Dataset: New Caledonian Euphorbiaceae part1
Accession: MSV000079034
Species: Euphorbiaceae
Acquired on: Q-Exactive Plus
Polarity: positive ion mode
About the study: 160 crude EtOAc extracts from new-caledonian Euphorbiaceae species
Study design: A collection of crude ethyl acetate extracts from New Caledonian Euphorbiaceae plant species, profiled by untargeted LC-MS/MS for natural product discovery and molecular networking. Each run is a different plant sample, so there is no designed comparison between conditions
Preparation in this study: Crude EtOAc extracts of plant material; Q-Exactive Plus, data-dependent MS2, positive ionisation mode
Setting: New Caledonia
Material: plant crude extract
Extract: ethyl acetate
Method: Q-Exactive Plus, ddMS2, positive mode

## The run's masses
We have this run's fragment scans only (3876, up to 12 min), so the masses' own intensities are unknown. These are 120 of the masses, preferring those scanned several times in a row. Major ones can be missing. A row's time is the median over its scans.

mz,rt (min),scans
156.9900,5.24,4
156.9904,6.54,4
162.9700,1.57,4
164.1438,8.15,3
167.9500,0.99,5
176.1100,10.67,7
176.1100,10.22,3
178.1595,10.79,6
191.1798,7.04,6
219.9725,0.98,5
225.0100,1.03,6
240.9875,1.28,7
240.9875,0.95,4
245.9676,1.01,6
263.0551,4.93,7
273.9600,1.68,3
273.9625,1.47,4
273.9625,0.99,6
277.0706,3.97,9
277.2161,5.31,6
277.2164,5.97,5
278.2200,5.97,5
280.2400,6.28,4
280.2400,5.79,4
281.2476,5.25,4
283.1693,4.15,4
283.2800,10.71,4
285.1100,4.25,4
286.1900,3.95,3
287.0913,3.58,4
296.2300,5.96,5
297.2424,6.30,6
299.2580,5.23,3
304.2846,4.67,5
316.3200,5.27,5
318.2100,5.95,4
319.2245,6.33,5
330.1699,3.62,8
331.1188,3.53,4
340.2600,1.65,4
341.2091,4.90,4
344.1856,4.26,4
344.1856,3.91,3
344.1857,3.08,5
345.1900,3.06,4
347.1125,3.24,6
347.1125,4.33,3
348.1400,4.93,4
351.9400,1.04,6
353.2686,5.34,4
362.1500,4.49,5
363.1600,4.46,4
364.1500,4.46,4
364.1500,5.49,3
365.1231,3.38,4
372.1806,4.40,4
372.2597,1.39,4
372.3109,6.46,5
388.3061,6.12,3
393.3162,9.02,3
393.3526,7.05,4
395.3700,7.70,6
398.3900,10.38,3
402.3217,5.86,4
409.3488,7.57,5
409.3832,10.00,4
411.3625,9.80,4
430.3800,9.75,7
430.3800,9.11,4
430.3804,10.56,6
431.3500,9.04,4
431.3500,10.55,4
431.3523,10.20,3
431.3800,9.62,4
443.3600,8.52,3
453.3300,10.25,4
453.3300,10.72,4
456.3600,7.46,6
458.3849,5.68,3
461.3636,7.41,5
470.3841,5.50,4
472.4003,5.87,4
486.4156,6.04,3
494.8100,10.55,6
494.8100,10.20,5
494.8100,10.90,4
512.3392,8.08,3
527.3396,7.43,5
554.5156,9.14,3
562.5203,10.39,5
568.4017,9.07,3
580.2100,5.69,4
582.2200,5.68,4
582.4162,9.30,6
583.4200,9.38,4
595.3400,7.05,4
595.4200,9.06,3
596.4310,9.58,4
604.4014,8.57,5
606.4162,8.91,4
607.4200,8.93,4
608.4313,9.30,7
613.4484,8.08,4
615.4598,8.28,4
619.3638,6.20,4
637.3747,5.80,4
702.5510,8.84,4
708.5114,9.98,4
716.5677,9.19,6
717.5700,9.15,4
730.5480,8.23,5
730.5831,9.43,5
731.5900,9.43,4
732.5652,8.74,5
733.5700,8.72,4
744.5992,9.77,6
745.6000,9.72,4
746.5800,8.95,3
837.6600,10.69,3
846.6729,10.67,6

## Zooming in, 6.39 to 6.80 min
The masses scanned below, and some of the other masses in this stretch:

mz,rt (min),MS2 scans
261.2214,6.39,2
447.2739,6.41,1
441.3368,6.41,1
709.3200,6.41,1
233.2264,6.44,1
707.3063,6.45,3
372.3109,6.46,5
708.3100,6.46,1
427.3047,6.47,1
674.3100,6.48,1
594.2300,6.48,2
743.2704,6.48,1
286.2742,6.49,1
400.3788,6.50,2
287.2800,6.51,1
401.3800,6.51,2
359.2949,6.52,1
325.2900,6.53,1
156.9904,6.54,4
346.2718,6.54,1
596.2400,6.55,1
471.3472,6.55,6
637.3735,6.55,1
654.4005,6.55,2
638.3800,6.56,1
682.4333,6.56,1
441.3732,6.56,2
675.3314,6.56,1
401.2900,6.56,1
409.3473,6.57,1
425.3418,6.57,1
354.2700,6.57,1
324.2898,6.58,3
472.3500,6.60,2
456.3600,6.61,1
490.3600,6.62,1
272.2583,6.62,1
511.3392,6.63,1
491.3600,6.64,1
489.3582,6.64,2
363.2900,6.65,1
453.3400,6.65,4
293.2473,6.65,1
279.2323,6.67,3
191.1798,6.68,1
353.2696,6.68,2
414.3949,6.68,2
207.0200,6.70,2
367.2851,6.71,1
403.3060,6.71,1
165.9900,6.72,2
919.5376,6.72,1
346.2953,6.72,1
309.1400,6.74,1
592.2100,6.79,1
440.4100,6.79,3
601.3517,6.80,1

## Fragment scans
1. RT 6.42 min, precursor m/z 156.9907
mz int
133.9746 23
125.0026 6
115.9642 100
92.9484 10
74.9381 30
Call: Reads as inorganic or metal-containing ion.

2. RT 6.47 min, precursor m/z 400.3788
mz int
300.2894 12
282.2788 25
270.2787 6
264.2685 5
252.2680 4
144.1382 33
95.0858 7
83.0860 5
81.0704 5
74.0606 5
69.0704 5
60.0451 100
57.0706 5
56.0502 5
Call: Low-mass fragments fit 95.0858 C7H11+, 83.0860 C6H11+, 81.0704 C6H9+, 60.0451 C2H6NO+, 57.0706 C4H9+.

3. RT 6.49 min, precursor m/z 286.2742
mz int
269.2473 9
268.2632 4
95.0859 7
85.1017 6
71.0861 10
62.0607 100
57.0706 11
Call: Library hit: Pentadecanoyl Ethanolamide; C17H35NO2; [M+H]+; C(CCC)CCCCCCCCCCC(=O)NCCO. Shorthand NAE 15:0. The spectrum does not place double bonds or branches. Belongs to Organic nitrogen compounds / Organonitrogen compounds.
Assigned peaks:
57.0706 = C4H9+
62.0607 = C2H8NO+
71.0861 = C5H11+
85.1017 = C6H13+
95.0859 = C7H11+
268.2632 = C17H34NO+ loss of H2O
269.2473 = C17H33O2+ loss of NH3

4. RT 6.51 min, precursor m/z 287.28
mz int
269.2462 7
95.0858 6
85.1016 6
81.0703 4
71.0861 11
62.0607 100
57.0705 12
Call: Low-mass fragments fit 85.1016 C6H13+, 71.0861 C5H11+, 62.0607 C2H8NO+, 57.0705 C4H9+.

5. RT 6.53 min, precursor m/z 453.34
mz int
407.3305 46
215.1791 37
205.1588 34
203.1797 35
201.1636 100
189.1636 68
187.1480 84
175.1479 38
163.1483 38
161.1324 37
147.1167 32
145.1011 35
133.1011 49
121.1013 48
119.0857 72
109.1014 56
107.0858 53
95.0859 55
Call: Low-mass fragments fit 163.1483 C12H19+, 161.1324 C12H17+, 147.1167 C11H15+, 145.1011 C11H13+, 133.1011 C10H13+, 119.0857 C9H11+, 109.1014 C8H13+, 107.0858 C8H11+, 95.0859 C7H11+.

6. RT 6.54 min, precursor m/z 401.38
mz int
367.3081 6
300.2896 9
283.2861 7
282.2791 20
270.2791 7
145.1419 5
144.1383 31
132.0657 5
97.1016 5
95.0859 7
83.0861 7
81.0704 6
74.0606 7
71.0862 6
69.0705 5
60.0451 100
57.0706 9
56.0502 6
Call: Ion formula probably C24H50NO3+. What was isolated is the M+1 isotope of that ion.

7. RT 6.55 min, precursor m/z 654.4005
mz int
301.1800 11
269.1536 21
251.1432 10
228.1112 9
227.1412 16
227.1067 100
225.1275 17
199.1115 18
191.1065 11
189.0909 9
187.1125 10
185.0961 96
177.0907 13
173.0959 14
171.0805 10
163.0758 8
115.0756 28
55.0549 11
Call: Low-mass fragments fit 115.0756 C6H11O2+, 55.0549 C4H7+.

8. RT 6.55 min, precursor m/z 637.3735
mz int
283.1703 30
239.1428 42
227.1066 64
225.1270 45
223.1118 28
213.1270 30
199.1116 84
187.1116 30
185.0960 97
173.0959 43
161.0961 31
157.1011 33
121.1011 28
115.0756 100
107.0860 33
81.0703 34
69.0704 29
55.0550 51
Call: Low-mass fragments fit 157.1011 C12H13+, 115.0756 C6H11O2+, 107.0860 C8H11+, 81.0703 C6H9+, 69.0704 C5H9+, 55.0550 C4H7+.

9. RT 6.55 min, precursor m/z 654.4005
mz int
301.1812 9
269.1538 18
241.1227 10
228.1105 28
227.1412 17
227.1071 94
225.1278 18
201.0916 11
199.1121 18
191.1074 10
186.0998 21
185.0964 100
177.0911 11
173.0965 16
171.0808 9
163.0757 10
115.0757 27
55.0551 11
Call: Low-mass fragments fit 115.0757 C6H11O2+, 55.0551 C4H7+.

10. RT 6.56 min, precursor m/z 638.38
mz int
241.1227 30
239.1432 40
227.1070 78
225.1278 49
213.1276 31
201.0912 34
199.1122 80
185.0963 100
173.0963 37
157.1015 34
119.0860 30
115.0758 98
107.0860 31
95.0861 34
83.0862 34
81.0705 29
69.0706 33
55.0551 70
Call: Low-mass fragments fit 157.1015 C12H13+, 119.0860 C9H11+, 115.0758 C6H11O2+, 107.0860 C8H11+, 95.0861 C7H11+, 83.0862 C6H11+, 81.0705 C6H9+, 69.0706 C5H9+, 55.0551 C4H7+.

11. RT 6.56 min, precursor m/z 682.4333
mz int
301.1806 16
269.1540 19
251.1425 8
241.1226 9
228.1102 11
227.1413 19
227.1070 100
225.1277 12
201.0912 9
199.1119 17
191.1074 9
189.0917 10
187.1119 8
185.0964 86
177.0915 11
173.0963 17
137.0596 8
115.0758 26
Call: Low-mass fragments fit 115.0758 C6H11O2+.

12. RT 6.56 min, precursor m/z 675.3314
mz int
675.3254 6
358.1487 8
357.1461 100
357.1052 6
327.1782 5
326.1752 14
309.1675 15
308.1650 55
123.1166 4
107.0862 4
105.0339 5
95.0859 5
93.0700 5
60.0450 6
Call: Low-mass fragments fit 95.0859 C7H11+, 93.0700 C7H9+, 60.0450 C2H6NO+.

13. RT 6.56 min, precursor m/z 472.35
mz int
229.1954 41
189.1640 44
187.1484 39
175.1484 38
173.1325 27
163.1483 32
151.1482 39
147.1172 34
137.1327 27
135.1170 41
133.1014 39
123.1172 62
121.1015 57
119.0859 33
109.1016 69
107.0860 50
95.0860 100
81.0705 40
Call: Ion formula C30H47O4+; adduct and structure open. What was isolated is the M+1 isotope of that ion.

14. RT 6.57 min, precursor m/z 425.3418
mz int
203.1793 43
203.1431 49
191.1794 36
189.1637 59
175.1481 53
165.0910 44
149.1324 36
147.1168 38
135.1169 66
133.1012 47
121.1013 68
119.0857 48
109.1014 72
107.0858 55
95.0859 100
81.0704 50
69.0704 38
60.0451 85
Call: Low-mass fragments fit 149.1324 C11H17+, 147.1168 C11H15+, 135.1169 C10H15+, 133.1012 C10H13+, 119.0857 C9H11+, 109.1014 C8H13+, 107.0858 C8H11+, 95.0859 C7H11+, 81.0704 C6H9+, 69.0704 C5H9+, 60.0451 C2H6NO+.

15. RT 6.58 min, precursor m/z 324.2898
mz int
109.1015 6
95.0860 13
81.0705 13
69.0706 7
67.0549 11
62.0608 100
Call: NAE 18:2, C20H37NO2, [M+H]+ (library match).
Assigned peaks:
62.0608 = C2H8NO+
67.0549 = C5H7+
69.0706 = C5H9+
81.0705 = C6H9+
95.0860 = C7H11+
109.1015 = C8H13+

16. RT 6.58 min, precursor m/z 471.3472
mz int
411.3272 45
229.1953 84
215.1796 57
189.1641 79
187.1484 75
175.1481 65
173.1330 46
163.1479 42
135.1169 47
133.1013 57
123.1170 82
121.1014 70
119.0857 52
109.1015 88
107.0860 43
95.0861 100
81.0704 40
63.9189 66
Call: Level 3: C30H46O4 | [M+H]+ | enoxolone or isomer | CC1(C(=O)O)CCC2(C)CCC3(C)C(=CC(=O)C4C5(C)CCC(O)C(C)(C)C5CCC43C)C2C1 Ambiguous: CC1(C(=O)O)CCC2(C)CCC3(C)C(=C2C1)CC(=O)C1C2(C)CCC(O)C(C)(C)C2CCC13C fits too. (Lipids and lipid-like molecules > Prenol lipids).
Assigned peaks:
81.0704 = C6H9+
95.0861 = C7H11+
107.0860 = C8H11+
109.1015 = C8H13+
119.0857 = C9H11+
123.1170 = C9H15+
133.1013 = C10H13+
135.1169 = C10H15+
173.1330 = C13H17+
175.1481 = C13H19+
187.1484 = C14H19+
189.1641 = C14H21+

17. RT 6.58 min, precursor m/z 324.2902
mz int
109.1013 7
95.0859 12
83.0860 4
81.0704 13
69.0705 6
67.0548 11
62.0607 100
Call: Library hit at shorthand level: NAE 18:2 | C20H37NO2 | [M+H]+. Compound class: N-acylethanolamine.
Assigned peaks:
62.0607 = C2H8NO+
67.0548 = C5H7+
69.0705 = C5H9+
81.0704 = C6H9+
83.0860 = C6H11+
95.0859 = C7H11+
109.1013 = C8H13+

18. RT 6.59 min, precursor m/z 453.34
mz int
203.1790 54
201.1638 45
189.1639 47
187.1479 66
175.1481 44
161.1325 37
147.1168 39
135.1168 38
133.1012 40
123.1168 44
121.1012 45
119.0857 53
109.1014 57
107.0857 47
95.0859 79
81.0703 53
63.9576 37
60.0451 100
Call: Low-mass fragments fit 161.1325 C12H17+, 147.1168 C11H15+, 135.1168 C10H15+, 133.1012 C10H13+, 123.1168 C9H15+, 119.0857 C9H11+, 109.1014 C8H13+, 107.0857 C8H11+, 95.0859 C7H11+, 81.0703 C6H9+, 60.0451 C2H6NO+.

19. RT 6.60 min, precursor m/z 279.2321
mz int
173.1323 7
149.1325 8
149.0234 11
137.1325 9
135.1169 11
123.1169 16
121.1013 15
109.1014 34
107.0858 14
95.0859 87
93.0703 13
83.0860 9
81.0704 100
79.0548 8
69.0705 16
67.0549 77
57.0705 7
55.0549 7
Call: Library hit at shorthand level: FA 18:2;O | C18H32O3 | [M+H-H2O]+. The places of the oxygens and of any double bond are not determined.
Assigned peaks:
55.0549 = C4H7+
57.0705 = C4H9+
67.0549 = C5H7+
69.0705 = C5H9+
79.0548 = C6H7+
81.0704 = C6H9+ loss of C12H22O2
83.0860 = C6H11+ loss of C12H20O2
93.0703 = C7H9+ loss of C11H22O2
95.0859 = C7H11+ loss of C11H20O2
107.0858 = C8H11+ loss of C10H20O2
109.1014 = C8H13+ loss of C10H18O2
123.1169 = C9H15+ loss of C9H16O2
135.1169 = C10H15+ loss of C8H16O2
137.1325 = C10H17+ loss of C8H14O2
149.1325 = C11H17+ loss of C7H14O2

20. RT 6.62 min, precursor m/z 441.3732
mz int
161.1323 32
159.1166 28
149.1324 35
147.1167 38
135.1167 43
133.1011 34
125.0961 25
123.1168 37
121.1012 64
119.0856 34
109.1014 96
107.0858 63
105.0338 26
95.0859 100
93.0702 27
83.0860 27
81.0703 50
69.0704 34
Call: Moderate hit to 22-Hydoxy-2-hopen-1-one, CC(C)(O)C1CCC2(C)C1CCC1(C)C2CCC2C3(C)C(=O)C=CC(C)(C)C3CCC21C; C30H48O2 as [M+H]+. The formula is firmer than the structure.
Assigned peaks:
69.0704 = C5H9+
81.0703 = C6H9+
83.0860 = C6H11+
93.0702 = C7H9+
95.0859 = C7H11+
107.0858 = C8H11+
109.1014 = C8H13+
119.0856 = C9H11+
123.1168 = C9H15+
125.0961 = C8H13O+
133.1011 = C10H13+
135.1167 = C10H15+
147.1167 = C11H15+
149.1324 = C11H17+
159.1166 = C12H15+
161.1323 = C12H17+

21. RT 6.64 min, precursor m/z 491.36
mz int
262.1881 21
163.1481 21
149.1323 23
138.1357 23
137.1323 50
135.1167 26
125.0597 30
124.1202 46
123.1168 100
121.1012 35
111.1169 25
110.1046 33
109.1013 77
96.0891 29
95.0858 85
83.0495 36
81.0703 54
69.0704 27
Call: Low-mass fragments fit 163.1481 C12H19+, 149.1323 C11H17+, 137.1323 C10H17+, 135.1167 C10H15+, 123.1168 C9H15+, 111.1169 C8H15+, 109.1013 C8H13+, 95.0858 C7H11+, 83.0495 C5H7O+, 81.0703 C6H9+, 69.0704 C5H9+.

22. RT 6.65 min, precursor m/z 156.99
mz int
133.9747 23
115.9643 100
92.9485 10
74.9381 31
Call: Reads as inorganic or metal-containing ion.

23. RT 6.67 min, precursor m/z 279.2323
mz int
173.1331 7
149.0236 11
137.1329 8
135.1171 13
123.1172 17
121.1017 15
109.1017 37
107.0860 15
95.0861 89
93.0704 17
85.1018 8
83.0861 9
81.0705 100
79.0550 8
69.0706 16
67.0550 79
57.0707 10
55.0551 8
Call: Lipid FA 18:2;O (C18H32O3, [M+H-H2O]+), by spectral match. Compound class: fatty acid.
Assigned peaks:
55.0551 = C4H7+
57.0707 = C4H9+
67.0550 = C5H7+
69.0706 = C5H9+
79.0550 = C6H7+
81.0705 = C6H9+ loss of C12H22O2
83.0861 = C6H11+ loss of C12H20O2
85.1018 = C6H13+ loss of C12H18O2
93.0704 = C7H9+ loss of C11H22O2
95.0861 = C7H11+ loss of C11H20O2
107.0860 = C8H11+ loss of C10H20O2
109.1017 = C8H13+ loss of C10H18O2
123.1172 = C9H15+ loss of C9H16O2
135.1171 = C10H15+ loss of C8H16O2
137.1329 = C10H17+ loss of C8H14O2

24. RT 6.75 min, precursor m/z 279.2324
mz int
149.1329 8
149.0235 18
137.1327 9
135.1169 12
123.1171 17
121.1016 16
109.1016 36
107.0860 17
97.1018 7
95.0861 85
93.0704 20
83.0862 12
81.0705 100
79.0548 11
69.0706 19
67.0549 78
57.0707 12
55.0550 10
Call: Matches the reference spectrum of FA 18:2;O: C18H32O3, ion [M+H-H2O]+. Compound class: fatty acid.
Assigned peaks:
55.0550 = C4H7+
57.0707 = C4H9+
67.0549 = C5H7+
69.0706 = C5H9+
79.0548 = C6H7+
81.0705 = C6H9+ loss of C12H22O2
83.0862 = C6H11+ loss of C12H20O2
93.0704 = C7H9+ loss of C11H22O2
95.0861 = C7H11+ loss of C11H20O2
97.1018 = C7H13+ loss of C11H18O2
107.0860 = C8H11+ loss of C10H20O2
109.1016 = C8H13+ loss of C10H18O2
123.1171 = C9H15+ loss of C9H16O2
135.1169 = C10H15+ loss of C8H16O2
137.1327 = C10H17+ loss of C8H14O2
149.1329 = C11H17+ loss of C7H14O2

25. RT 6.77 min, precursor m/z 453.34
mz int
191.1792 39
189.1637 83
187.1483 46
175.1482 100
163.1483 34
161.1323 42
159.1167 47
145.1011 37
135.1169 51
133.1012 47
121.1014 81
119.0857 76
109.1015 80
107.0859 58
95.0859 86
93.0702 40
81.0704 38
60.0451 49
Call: Low-mass fragments fit 163.1483 C12H19+, 161.1323 C12H17+, 159.1167 C12H15+, 145.1011 C11H13+, 135.1169 C10H15+, 133.1012 C10H13+, 119.0857 C9H11+, 109.1015 C8H13+, 107.0859 C8H11+, 95.0859 C7H11+, 93.0702 C7H9+, 81.0704 C6H9+, 60.0451 C2H6NO+.

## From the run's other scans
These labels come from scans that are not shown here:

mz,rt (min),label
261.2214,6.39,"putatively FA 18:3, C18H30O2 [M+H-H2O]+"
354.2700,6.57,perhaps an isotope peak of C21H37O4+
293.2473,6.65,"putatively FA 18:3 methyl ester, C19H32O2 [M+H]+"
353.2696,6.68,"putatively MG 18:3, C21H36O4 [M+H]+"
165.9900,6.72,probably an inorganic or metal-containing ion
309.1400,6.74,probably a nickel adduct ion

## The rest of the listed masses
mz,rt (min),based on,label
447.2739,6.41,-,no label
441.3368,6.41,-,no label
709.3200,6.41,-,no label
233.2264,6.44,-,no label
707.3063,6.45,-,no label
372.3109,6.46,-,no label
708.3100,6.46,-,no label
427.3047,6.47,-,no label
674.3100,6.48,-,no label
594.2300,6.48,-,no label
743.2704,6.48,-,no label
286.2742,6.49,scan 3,"putatively Pentadecanoyl Ethanolamide or an isomer, C17H35NO2 [M+H]+"
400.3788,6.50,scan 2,no label
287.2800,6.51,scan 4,no label
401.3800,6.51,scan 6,perhaps an isotope peak of C24H50NO3+
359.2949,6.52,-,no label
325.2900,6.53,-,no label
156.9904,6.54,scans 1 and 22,probably an inorganic or metal-containing ion
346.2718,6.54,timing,probably [M+Na]+ of the molecule that gives 324.2898 (putatively NAE 18:2)
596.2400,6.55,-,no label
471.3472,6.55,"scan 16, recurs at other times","tentatively enoxolone or an isomer, C30H46O4 [M+H]+ (perhaps background, or a peak's tail)"
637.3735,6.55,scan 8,no label
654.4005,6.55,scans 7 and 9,no label
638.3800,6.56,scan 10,no label
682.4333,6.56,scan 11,no label
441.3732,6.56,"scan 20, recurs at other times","tentatively 22-Hydoxy-2-hopen-1-one or an isomer, C30H48O2 [M+H]+ (perhaps background, or a peak's tail)"
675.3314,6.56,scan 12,no label
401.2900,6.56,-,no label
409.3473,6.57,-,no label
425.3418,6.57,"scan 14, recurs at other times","no label (perhaps background, or a peak's tail)"
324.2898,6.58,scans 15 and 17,"putatively NAE 18:2, C20H37NO2 [M+H]+"
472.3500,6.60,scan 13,perhaps an isotope peak of C30H47O4+
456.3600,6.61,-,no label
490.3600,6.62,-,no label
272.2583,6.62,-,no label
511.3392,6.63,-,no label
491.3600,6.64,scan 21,no label
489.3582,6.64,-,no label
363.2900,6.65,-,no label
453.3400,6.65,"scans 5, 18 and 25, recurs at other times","no label (perhaps background, or a peak's tail)"
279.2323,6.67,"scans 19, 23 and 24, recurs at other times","putatively FA 18:2;O, C18H32O3 [M+H-H2O]+ (perhaps background, or a peak's tail)"
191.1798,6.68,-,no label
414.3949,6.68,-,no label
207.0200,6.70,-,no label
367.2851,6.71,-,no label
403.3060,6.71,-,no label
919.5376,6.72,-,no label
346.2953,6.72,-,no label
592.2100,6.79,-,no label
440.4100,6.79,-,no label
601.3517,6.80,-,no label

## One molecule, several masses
- At 6.58 min, 2 masses probably come from one molecule, putatively NAE 18:2 (C20H37NO2): 324.2898 [M+H]+ and 346.2718 [M+Na]+.